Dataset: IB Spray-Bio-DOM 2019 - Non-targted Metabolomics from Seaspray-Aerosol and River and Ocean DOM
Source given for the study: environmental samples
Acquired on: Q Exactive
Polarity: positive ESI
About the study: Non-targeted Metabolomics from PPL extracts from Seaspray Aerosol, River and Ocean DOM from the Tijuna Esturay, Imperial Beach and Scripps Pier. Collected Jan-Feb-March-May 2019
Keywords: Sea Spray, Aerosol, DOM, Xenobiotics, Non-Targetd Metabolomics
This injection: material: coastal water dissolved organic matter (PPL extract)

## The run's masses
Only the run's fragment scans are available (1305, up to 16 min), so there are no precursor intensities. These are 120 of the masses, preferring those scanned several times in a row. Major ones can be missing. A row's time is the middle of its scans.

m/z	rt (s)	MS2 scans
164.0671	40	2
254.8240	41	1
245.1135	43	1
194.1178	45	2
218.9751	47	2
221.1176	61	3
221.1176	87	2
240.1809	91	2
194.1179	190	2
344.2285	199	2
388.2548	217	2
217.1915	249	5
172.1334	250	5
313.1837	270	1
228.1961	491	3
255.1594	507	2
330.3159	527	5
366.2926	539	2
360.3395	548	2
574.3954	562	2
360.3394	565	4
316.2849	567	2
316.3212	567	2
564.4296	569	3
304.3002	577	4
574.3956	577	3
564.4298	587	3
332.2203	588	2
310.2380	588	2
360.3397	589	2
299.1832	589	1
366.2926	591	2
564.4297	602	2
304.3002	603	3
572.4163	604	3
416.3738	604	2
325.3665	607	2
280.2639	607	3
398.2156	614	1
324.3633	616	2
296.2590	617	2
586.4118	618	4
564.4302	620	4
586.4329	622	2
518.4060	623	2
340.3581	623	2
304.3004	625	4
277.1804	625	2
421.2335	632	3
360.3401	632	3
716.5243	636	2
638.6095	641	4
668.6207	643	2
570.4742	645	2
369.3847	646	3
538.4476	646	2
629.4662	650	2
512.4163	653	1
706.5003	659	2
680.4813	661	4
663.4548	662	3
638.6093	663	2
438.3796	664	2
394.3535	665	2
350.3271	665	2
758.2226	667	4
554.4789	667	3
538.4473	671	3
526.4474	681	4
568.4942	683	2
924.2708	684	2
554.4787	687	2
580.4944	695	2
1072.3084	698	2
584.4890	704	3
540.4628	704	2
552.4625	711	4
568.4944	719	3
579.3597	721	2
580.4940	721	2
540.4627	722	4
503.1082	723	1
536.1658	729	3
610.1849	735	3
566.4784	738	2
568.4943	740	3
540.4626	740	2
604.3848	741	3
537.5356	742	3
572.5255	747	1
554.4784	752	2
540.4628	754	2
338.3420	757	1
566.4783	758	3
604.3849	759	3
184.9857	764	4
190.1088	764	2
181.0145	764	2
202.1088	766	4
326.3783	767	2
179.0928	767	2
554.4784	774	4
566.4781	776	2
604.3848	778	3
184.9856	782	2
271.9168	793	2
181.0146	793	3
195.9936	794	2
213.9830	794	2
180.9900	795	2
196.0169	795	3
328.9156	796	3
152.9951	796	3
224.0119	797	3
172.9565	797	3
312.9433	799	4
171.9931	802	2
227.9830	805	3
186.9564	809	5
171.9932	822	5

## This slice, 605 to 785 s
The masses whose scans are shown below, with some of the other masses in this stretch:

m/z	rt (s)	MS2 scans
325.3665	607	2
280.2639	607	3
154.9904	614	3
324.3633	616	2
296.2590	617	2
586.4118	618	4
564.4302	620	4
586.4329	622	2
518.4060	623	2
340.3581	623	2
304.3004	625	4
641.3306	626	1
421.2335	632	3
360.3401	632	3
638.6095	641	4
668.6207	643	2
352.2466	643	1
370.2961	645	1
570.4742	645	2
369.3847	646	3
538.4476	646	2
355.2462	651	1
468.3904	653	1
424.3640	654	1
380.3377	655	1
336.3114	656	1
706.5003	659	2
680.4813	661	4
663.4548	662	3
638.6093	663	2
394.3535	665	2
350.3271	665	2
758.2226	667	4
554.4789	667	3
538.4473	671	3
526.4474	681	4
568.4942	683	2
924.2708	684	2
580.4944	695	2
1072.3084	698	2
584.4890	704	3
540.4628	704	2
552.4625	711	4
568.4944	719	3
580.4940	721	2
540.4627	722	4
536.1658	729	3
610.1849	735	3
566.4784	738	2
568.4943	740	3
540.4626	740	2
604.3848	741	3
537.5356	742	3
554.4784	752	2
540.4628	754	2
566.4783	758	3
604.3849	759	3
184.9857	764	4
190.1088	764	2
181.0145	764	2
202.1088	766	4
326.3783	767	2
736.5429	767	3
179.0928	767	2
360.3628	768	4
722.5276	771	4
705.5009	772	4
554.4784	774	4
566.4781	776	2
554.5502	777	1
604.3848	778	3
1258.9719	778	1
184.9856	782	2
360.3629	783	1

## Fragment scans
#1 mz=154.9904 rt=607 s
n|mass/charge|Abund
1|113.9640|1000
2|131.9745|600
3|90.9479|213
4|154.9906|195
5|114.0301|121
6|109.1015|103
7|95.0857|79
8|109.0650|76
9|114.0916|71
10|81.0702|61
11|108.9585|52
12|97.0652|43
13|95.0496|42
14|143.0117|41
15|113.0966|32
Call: Likely iron adduct ion: FeC4H7N2O+. (p = 0.92)

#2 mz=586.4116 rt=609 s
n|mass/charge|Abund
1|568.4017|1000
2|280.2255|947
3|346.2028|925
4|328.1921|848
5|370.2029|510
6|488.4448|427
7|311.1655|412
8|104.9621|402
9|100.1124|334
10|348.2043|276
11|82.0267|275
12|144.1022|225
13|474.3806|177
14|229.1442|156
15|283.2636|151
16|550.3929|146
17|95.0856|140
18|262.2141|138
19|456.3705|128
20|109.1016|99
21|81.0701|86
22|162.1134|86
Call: Tentative composition C30H61NNaO6S+. (p = 0.72). Class: Fatty Acyls.
Ranked candidates for C30H61NO6S [M+Na]+: CCCCCCCCCCCCCC(O)C(=O)NC(CS(=O)(=O)O)C(O)CCCCCCCCCCCC, p=0.18 | something else, p=0.82
Assigned peaks: 81.0701 = C6H9+ | 82.0267 = C2H5NNaO+ | 95.0856 = C7H11+ | 100.1124 = C6H14N+ | 104.9621 = H2NaO3S+ | 109.1016 = C8H13+ | 144.1022 = C7H14NO2+ | 162.1134 = C7H16NO3+ | 229.1442 = C12H21O4+ | 262.2141 = C15H29NNaO+ | 280.2255 = C15H31NNaO2+ | 283.2636 = C18H35O2+ | 328.1921 = C15H31NNaO3S+ | 346.2028 = C15H33NNaO4S+ | 370.2029 = C17H33NNaO4S+ | 456.3705 = C26H50NO5+ | 474.3806 = C26H52NO6+ | 488.4448 = C30H59NNaO2+ loss of H2O4S | 568.4017 = C30H59NNaO5S+ loss of H2O

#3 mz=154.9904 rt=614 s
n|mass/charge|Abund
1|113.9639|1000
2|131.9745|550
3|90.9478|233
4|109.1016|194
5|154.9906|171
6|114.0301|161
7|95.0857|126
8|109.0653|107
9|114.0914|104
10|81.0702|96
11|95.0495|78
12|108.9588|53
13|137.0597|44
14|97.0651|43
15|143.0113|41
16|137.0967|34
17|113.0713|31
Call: Likely iron adduct ion: FeC4H7N2O+. (p = 0.92)

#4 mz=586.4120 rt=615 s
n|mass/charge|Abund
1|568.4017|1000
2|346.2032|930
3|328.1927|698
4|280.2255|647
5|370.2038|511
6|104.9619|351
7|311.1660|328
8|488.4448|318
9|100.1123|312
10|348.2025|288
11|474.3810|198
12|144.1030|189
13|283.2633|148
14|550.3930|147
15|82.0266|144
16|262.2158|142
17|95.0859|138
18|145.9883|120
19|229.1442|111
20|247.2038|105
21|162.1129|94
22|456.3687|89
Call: Tentative composition C30H61NNaO6S+. (p = 0.72). Class: Fatty Acyls.
Ranked candidates for C30H61NO6S [M+Na]+: CCCCCCCCCCCCCC(O)C(=O)NC(CS(=O)(=O)O)C(O)CCCCCCCCCCCC, p=0.18 | something else, p=0.82
Assigned peaks: 82.0266 = C2H5NNaO+ | 95.0859 = C7H11+ | 100.1123 = C6H14N+ | 104.9619 = H2NaO3S+ | 144.1030 = C7H14NO2+ | 145.9883 = C2H5NNaO3S+ | 162.1129 = C7H16NO3+ | 229.1442 = C12H21O4+ | 247.2038 = C15H28NaO+ | 280.2255 = C15H31NNaO2+ | 283.2633 = C18H35O2+ | 311.1660 = C15H28NaO3S+ | 328.1927 = C15H31NNaO3S+ | 346.2032 = C15H33NNaO4S+ | 370.2038 = C17H33NNaO4S+ | 456.3687 = C26H50NO5+ | 474.3810 = C26H52NO6+ | 488.4448 = C30H59NNaO2+ loss of H2O4S | 568.4017 = C30H59NNaO5S+ loss of H2O

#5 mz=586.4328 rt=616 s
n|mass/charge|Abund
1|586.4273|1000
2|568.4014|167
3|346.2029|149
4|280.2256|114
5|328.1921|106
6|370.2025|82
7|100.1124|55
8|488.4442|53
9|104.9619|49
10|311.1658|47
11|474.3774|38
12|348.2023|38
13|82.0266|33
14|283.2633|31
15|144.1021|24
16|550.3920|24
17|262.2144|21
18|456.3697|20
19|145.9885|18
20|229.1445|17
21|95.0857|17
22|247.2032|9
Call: Fragments with one fitting formula: 144.1021 C7H14NO2+, 100.1124 C6H14N+, 95.0857 C7H11+. No formula scored well. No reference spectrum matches.

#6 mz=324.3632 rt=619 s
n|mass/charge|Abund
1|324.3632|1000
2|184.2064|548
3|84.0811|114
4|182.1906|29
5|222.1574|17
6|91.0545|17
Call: The ion is C22H46N+. (p = 1.00).
Assigned peaks: 84.0811 = C5H10N+ | 182.1906 = C12H24N+ | 184.2064 = C12H26N+ | 324.3632 = C22H46N+ (precursor)

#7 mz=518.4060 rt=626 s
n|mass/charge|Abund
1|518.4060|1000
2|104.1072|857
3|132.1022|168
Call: The ion is C28H56NO7+. (p = 0.98).
Assigned peaks: 104.1072 = C5H14NO+ | 132.1022 = C6H14NO2+ | 518.4060 = C28H56NO7+ (precursor)

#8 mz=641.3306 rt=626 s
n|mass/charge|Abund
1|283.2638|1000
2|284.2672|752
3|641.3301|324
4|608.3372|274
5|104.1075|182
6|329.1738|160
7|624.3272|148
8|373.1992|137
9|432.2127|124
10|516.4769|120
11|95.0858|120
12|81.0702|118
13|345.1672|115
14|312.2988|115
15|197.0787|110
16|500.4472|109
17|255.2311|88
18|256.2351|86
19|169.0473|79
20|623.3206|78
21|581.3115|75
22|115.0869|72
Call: Tentative composition C34H50NaO10+. (p = 0.52).
Assigned peaks: 81.0702 = C6H9+ | 95.0858 = C7H11+ | 169.0473 = C6H10NaO4+ | 197.0787 = C8H14NaO4+ | 283.2638 = C18H35O2+ | 329.1738 = C18H26NaO4+ | 345.1672 = C18H26NaO5+ | 373.1992 = C20H30NaO5+ | 432.2127 = C22H33NaO7+• | 581.3115 = C34H45O8+ | 623.3206 = C34H48NaO9+ loss of H2O | 624.3272 = C34H49NaO9+• | 641.3301 = C34H50NaO10+ (precursor)

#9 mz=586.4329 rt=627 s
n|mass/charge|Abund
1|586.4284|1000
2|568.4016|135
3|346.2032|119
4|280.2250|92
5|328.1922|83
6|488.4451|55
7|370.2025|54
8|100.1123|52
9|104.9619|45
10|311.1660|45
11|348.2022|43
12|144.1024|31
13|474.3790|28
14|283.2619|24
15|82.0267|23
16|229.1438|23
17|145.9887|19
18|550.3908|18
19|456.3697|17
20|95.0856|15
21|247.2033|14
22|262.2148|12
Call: Fragments with one fitting formula: 144.1024 C7H14NO2+, 100.1123 C6H14N+, 95.0856 C7H11+. No formula scored well. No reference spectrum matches.

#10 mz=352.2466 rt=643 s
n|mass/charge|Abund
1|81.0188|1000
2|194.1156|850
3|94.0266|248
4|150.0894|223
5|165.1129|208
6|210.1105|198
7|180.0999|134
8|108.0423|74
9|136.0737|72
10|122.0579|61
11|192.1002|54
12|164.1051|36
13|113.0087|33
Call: Likely formula C18H35NO4 ([M+Na]+, ion C18H35NNaO4+). (p = 0.78).
Ranked candidates for C18H35NO4 [M+Na]+: CCCCCCCCC1OOC(CCCCCCCC(N)=O)O1 (in silico), p=0.19 | something else, p=0.81
Assigned peaks: 94.0266 = C3H5NNaO+ | 108.0423 = C4H7NNaO+ | 122.0579 = C5H9NNaO+ | 136.0737 = C6H11NNaO+ | 150.0894 = C7H13NNaO+ | 165.1129 = C7H17O4+ | 180.0999 = C8H15NNaO2+ | 192.1002 = C9H15NNaO2+ | 194.1156 = C9H17NNaO2+ | 210.1105 = C9H17NNaO3+

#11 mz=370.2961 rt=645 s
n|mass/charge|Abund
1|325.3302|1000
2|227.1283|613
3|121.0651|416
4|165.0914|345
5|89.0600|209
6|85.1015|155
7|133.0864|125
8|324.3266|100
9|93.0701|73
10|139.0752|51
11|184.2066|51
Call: Likely formula C21H36O4 ([M+NH4]+, ion C21H40NO4+). (p = 0.89). Class: Phenol ethers. A better scan would help confirm this.
Ranked candidates for C21H36O4 [M+NH4]+: CCCCCCC(C)(C)c1ccc(OCCOCCOCCO)cc1, p=0.24 | something else, p=0.76
Assigned peaks: 85.1015 = C6H13+ | 93.0701 = C7H9+ | 121.0651 = C8H9O+ | 139.0752 = C8H11O2+ | 165.0914 = C10H13O2+ | 184.2066 = C12H26N+ | 227.1283 = C12H19O4+

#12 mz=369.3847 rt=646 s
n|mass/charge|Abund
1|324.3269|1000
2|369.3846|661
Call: Likely Stearamidopropyl dimethylamine, CCCCCCCCCCCCCCCCCC(=O)NCCCN(C)C or a close isomer (C23H48N2O, [M+H]+). (p = 0.81). Class: Fatty Acyls.
Assigned peaks: 324.3269 = C21H42NO+ loss of C2H7N | 369.3846 = C23H49N2O+ (precursor)

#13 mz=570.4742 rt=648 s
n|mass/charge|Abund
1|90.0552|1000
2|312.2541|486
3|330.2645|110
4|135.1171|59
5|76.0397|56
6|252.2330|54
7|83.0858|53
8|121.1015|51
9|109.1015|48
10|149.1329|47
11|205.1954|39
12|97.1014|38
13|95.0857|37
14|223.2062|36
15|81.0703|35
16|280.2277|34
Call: Likely formula C33H63NO6 ([M+H]+, ion C33H64NO6+). (p = 0.85). Class: Carboxylic acids and derivatives.
Ranked candidates for C33H63NO6 [M+H]+: COC(=O)CNC(=O)CC(CCCCCCCCCC(C)C)OC(=O)CC(O)CCCCCCCCCC(C)C (in silico), p=0.14 | CC(C)CCCCCCCCCCC(CC(=O)NCC(=O)O)OC(=O)CC(O)CCCCCCCCCC(C)C (in silico), p=0.03 | something else, p=0.83
Assigned peaks: 76.0397 = C2H6NO2+ | 83.0858 = C6H11+ | 90.0552 = C3H8NO2+ | 109.1015 = C8H13+ | 121.1015 = C9H13+ | 135.1171 = C10H15+ | 149.1329 = C11H17+ | 252.2330 = C16H30NO+ | 312.2541 = C18H34NO3+ | 330.2645 = C18H36NO4+

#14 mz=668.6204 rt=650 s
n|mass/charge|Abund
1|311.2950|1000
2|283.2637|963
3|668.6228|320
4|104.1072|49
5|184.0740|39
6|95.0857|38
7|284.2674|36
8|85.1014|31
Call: Tentative composition C41H82NO5+.
Assigned peaks: 283.2637 = C18H35O2+ | 311.2950 = C20H39O2+ | 668.6228 = C41H82NO5+ (precursor)

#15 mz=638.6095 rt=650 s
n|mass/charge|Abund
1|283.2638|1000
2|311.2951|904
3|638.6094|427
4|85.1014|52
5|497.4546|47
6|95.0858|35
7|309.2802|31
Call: The ion is C40H80NO4+. (p = 0.95).
Assigned peaks: 85.1014 = C6H13+ | 283.2638 = C18H35O2+ | 311.2951 = C20H39O2+ | 638.6094 = C40H80NO4+ (precursor)

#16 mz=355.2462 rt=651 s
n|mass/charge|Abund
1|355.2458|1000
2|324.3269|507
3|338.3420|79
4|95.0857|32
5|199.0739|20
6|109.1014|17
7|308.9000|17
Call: The ion is C18H36NaO5+. This ion alone may not settle the call.

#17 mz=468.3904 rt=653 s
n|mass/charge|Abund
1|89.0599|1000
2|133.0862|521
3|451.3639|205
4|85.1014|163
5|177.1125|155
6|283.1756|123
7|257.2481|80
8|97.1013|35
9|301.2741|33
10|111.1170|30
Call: Likely formula C24H50O7 ([M+NH4]+, ion C24H54NO7+). (p = 0.82). Class: Organooxygen compounds.
Ranked candidates for C24H50O7 [M+NH4]+: Hexaethylene glycol monododecyl ether, CCCCCCCCCCCCOCCOCCOCCOCCOCCOCCO, p=0.38 | CCCCCCCCCCC(C)OCCOCCOCCOCCOCCOCCO (in silico), p=0.05 | something else, p=0.57
Assigned peaks: 85.1014 = C6H13+ | 257.2481 = C16H33O2+ | 283.1756 = C12H27O7+ | 451.3639 = C24H51O7+ loss of NH3

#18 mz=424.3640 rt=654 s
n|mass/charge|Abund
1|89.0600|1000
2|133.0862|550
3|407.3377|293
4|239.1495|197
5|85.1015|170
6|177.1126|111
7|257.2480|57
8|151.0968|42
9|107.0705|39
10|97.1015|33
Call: Likely Laureth-5, CCCCCCCCCCCCOCCOCCOCCOCCOCCO or a close isomer (C22H46O6, [M+NH4]+). (p = 0.82). Class: Organooxygen compounds.
Assigned peaks: 85.1015 = C6H13+ | 151.0968 = C6H15O4+ | 239.1495 = C10H23O6+ | 407.3377 = C22H47O6+ loss of NH3

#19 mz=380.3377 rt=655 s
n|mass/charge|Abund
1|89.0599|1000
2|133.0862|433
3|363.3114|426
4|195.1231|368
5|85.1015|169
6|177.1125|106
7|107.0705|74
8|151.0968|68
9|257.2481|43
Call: Likely 3,6,9,12-Tetraoxatetracosan-1-ol, CCCCCCCCCCCCOCCOCCOCCOCCO or a close isomer (C20H42O5, [M+NH4]+). (p = 0.83). Class: Organooxygen compounds.
Assigned peaks: 85.1015 = C6H13+ | 107.0705 = C4H11O3+ | 151.0968 = C6H15O4+ | 195.1231 = C8H19O5+ | 363.3114 = C20H43O5+ loss of NH3

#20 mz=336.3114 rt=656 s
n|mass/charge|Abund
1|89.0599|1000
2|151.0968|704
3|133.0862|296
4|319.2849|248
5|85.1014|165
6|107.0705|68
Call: Likely Triethylene Glycol Monododecyl Ether, CCCCCCCCCCCCOCCOCCOCCO or a close isomer (C18H38O4, [M+NH4]+). (p = 0.72). Class: Organooxygen compounds.
Assigned peaks: 85.1014 = C6H13+ | 107.0705 = C4H11O3+ | 151.0968 = C6H15O4+ | 319.2849 = C18H39O4+ loss of NH3

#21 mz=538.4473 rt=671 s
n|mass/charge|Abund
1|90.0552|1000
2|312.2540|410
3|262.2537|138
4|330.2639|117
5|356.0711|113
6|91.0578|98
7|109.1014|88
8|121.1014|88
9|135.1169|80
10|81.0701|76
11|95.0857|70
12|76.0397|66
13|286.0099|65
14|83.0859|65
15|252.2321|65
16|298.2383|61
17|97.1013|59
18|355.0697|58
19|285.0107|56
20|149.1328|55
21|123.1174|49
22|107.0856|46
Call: Likely formula C32H59NO5 ([M+H]+, ion C32H60NO5+). (p = 0.94). Class: Carboxylic acids and derivatives.
Assigned peaks: 76.0397 = C2H6NO2+ | 81.0701 = C6H9+ | 83.0859 = C6H11+ | 90.0552 = C3H8NO2+ | 95.0857 = C7H11+ | 97.1013 = C7H13+ | 107.0856 = C8H11+ | 109.1014 = C8H13+ | 121.1014 = C9H13+ | 123.1174 = C9H15+ | 135.1169 = C10H15+ | 149.1328 = C11H17+ | 252.2321 = C16H30NO+ | 262.2537 = C18H32N+ | 298.2383 = C17H32NO3+ | 312.2540 = C18H34NO3+ | 330.2639 = C18H36NO4+

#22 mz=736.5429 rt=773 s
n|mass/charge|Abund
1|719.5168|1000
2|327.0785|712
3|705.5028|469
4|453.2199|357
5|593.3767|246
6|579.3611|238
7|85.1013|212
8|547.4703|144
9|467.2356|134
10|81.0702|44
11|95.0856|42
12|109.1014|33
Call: Tentative composition C46H75NO4P+. This ion alone may not settle the call. (p = 0.60).
Assigned peaks: 81.0702 = C6H9+ | 85.1013 = C6H13+ | 95.0856 = C7H11+ | 327.0785 = C18H16O4P+ | 453.2199 = C27H34O4P+ | 467.2356 = C28H36O4P+ | 579.3611 = C36H52O4P+ | 593.3767 = C37H54O4P+ | 705.5028 = C45H70O4P+ loss of CH5N | 719.5168 = C46H72O4P+ loss of NH3

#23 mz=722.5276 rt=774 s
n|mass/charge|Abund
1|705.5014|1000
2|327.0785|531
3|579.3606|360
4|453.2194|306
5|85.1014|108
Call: Tentative composition C45H73NO4P+. (p = 0.51).
Ranked candidates for C45H69O4P [M+NH4]+: tris(4-nonylphenyl) phosphate, CCCCCCCCCc1ccc(OP(=O)(Oc2ccc(CCCCCCCCC)cc2)Oc2ccc(CCCCCCCCC)cc2)cc1, p=0.20 | tris(2-nonylphenyl) phosphate, CCCCCCCCCc1ccccc1OP(=O)(Oc1ccccc1CCCCCCCCC)Oc1ccccc1CCCCCCCCC, p=0.05 | (3-nonylphenyl) bis(4-nonylphenyl) phosphate, CCCCCCCCCc1ccc(OP(=O)(Oc2ccc(CCCCCCCCC)cc2)Oc2cccc(CCCCCCCCC)c2)cc1, p=0.03 | CC(C)CCCCCCc1ccc(OP(=O)(Oc2ccc(CCCCCCC(C)C)cc2)Oc2ccc(CCCCCCC(C)C)cc2)cc1 (in silico), p=0.03 | something else, p=0.69
Assigned peaks: 85.1014 = C6H13+ | 327.0785 = C18H16O4P+ | 453.2194 = C27H34O4P+ | 579.3606 = C36H52O4P+ | 705.5014 = C45H70O4P+ loss of NH3

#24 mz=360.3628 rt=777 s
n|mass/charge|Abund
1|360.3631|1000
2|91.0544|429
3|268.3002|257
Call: Cetalkonium, CCCCCCCCCCCCCCCC[N+](C)(C)Cc1ccccc1 or a close isomer (C25H46N, [M]+). (p = 0.97). Class: Benzene and substituted derivatives.
Assigned peaks: 91.0544 = C7H7+ | 268.3002 = C18H38N+ loss of C7H8 | 360.3631 = C25H46N+ (precursor)

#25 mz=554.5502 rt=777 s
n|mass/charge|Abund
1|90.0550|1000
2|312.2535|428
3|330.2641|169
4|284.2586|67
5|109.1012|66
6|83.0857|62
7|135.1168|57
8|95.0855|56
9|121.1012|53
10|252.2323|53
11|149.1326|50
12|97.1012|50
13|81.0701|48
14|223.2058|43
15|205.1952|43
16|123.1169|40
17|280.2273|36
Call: Tentative composition C35H72NO3+. A better scan would help confirm this. (p = 0.69).
Assigned peaks: 81.0701 = C6H9+ | 83.0857 = C6H11+ | 90.0550 = C3H8NO2+ | 95.0855 = C7H11+ | 97.1012 = C7H13+ | 109.1012 = C8H13+ | 121.1012 = C9H13+ | 123.1169 = C9H15+ | 135.1168 = C10H15+ | 149.1326 = C11H17+ | 205.1952 = C15H25+ | 223.2058 = C15H27O+ | 252.2323 = C16H30NO+ | 284.2586 = C17H34NO2+

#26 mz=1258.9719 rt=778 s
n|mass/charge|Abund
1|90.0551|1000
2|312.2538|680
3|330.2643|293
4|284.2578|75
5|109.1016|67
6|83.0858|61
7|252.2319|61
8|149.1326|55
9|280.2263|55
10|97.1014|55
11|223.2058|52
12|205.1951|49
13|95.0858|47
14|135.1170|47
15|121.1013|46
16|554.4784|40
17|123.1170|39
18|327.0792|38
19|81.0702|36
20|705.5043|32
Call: Fragments with one fitting formula: 149.1326 C11H17+, 109.1016 C8H13+, 97.1014 C7H13+, 90.0551 C3H8NO2+, 83.0858 C6H11+. No formula scored well. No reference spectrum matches.

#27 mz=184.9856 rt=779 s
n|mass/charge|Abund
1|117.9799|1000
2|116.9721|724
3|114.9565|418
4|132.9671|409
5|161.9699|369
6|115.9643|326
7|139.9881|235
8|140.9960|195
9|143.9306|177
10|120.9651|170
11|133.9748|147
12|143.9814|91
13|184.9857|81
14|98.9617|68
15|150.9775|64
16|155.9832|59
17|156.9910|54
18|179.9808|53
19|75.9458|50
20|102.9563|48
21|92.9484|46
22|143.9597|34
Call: Likely inorganic or metal-containing ion. (p = 0.80)

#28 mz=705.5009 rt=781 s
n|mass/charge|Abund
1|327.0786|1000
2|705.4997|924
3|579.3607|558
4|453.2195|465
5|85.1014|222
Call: Tentative composition C45H70O4P+. (p = 0.67). Class: Organic phosphoric acids and derivatives.
Ranked candidates for C45H69O4P [M+H]+: tris(2-nonylphenyl) phosphate, CCCCCCCCCc1ccccc1OP(=O)(Oc1ccccc1CCCCCCCCC)Oc1ccccc1CCCCCCCCC, p=0.09 | tris[2-(7-methyloctyl)phenyl] phosphate, CC(C)CCCCCCc1ccccc1OP(=O)(Oc1ccccc1CCCCCCC(C)C)Oc1ccccc1CCCCCCC(C)C, p=0.07 | tris(4-nonylphenyl) phosphate, CCCCCCCCCc1ccc(OP(=O)(Oc2ccc(CCCCCCCCC)cc2)Oc2ccc(CCCCCCCCC)cc2)cc1, p=0.07 | CCCCCCC(C)(C)c1ccc(OP(=O)(Oc2ccc(C(C)(C)CCCCCC)cc2)Oc2ccc(C(C)(C)CCCCCC)cc2)cc1 (in silico), p=0.04 | something else, p=0.73
Assigned peaks: 85.1014 = C6H13+ | 327.0786 = C18H16O4P+ | 453.2195 = C27H34O4P+ | 579.3607 = C36H52O4P+ | 705.4997 = C45H70O4P+ (precursor)

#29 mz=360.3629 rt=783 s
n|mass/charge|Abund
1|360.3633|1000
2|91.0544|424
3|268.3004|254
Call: Cetalkonium, CCCCCCCCCCCCCCCC[N+](C)(C)Cc1ccccc1 or a close isomer (C25H46N, [M]+). (p = 0.97). Class: Benzene and substituted derivatives.
Assigned peaks: 91.0544 = C7H7+ | 268.3004 = C18H38N+ loss of C7H8 | 360.3633 = C25H46N+ (precursor)

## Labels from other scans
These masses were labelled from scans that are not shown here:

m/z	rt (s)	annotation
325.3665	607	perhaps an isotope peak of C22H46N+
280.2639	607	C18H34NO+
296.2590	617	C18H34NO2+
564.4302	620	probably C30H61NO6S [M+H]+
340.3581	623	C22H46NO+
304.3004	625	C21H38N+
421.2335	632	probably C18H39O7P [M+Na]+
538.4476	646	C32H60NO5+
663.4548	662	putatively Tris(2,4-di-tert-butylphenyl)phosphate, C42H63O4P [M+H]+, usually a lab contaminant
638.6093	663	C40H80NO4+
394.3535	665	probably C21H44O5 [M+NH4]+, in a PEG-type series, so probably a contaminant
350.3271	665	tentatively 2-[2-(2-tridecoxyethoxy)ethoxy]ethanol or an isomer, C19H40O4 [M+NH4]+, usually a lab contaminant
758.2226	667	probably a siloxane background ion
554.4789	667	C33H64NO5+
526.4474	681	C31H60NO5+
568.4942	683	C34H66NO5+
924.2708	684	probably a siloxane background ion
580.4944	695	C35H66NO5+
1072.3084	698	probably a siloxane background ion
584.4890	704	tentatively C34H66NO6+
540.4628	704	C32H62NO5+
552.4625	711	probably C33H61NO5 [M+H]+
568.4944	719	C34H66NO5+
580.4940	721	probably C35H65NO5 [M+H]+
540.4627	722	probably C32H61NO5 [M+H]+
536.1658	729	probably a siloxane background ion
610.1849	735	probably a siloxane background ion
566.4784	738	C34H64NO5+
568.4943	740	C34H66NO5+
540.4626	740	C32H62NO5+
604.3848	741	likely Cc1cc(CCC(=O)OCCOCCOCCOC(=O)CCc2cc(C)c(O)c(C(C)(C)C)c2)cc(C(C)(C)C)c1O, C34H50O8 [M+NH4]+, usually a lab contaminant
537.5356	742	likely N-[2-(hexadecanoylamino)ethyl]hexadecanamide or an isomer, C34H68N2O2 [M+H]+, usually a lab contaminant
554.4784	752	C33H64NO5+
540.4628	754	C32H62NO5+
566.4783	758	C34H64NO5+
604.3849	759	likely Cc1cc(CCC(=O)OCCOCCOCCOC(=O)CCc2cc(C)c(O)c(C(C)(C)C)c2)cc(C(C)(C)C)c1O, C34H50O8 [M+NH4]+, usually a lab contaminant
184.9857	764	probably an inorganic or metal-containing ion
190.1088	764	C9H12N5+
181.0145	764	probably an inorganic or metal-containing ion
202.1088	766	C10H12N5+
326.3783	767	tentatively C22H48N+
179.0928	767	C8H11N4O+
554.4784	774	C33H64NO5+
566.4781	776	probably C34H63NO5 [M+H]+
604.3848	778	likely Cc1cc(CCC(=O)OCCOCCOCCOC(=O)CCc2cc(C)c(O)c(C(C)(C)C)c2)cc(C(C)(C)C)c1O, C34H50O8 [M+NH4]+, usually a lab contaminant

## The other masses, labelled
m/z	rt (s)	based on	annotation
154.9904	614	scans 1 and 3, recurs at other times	probably an iron adduct ion (perhaps background, or a peak's tail)
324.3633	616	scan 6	C22H46N+
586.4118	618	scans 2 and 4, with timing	probably [M+Na]+ of the molecule that gives 564.4302 (C30H61NO6S)
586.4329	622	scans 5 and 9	no label
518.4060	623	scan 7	C28H56NO7+
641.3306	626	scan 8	tentatively C34H50NaO10+
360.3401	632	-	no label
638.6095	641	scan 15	C40H80NO4+
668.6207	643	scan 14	tentatively C41H82NO5+
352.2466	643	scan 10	probably C18H35NO4 [M+Na]+
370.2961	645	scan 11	probably C21H36O4 [M+NH4]+
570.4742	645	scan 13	probably C33H63NO6 [M+H]+
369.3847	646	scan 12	likely Stearamidopropyl dimethylamine or an isomer, C23H48N2O [M+H]+, usually a lab contaminant
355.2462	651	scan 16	probably C18H36NaO5+
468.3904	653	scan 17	probably C24H50O7 [M+NH4]+, in a PEG-type series, so probably a contaminant
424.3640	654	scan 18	likely Laureth-5 or an isomer, C22H46O6 [M+NH4]+, usually a lab contaminant
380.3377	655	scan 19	likely 3,6,9,12-Tetraoxatetracosan-1-ol or an isomer, C20H42O5 [M+NH4]+, usually a lab contaminant
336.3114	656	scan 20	likely Triethylene Glycol Monododecyl Ether or an isomer, C18H38O4 [M+NH4]+, usually a lab contaminant
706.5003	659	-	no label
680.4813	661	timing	probably [M+NH4]+ of the molecule that gives 663.4548 (putatively Tris(2,4-di-tert-butylphenyl)phosphate), usually a lab contaminant
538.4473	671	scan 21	probably C32H59NO5 [M+H]+
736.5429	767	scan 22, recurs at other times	tentatively C46H75NO4P+ (perhaps background, or a peak's tail)
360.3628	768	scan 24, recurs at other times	Cetalkonium or an isomer, C25H46N [M]+, usually a lab contaminant (perhaps background, or a peak's tail)
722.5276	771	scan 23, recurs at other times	tentatively C45H73NO4P+ (perhaps background, or a peak's tail)
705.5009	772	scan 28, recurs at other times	tentatively C45H70O4P+ (perhaps background, or a peak's tail)
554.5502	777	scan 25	tentatively C35H72NO3+
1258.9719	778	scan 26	no label
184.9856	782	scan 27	probably an inorganic or metal-containing ion
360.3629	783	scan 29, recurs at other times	Cetalkonium or an isomer, C25H46N [M]+, usually a lab contaminant (perhaps background, or a peak's tail)

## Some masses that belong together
- At 620 s, 2 masses probably come from one molecule, C30H61NO6S: 564.4302 [M+H]+ and 586.4118 [M+Na]+.
- At 662 s, 2 masses probably come from one molecule, putatively Tris(2,4-di-tert-butylphenyl)phosphate (C42H63O4P), usually a lab contaminant: 663.4548 [M+H]+ and 680.4813 [M+NH4]+.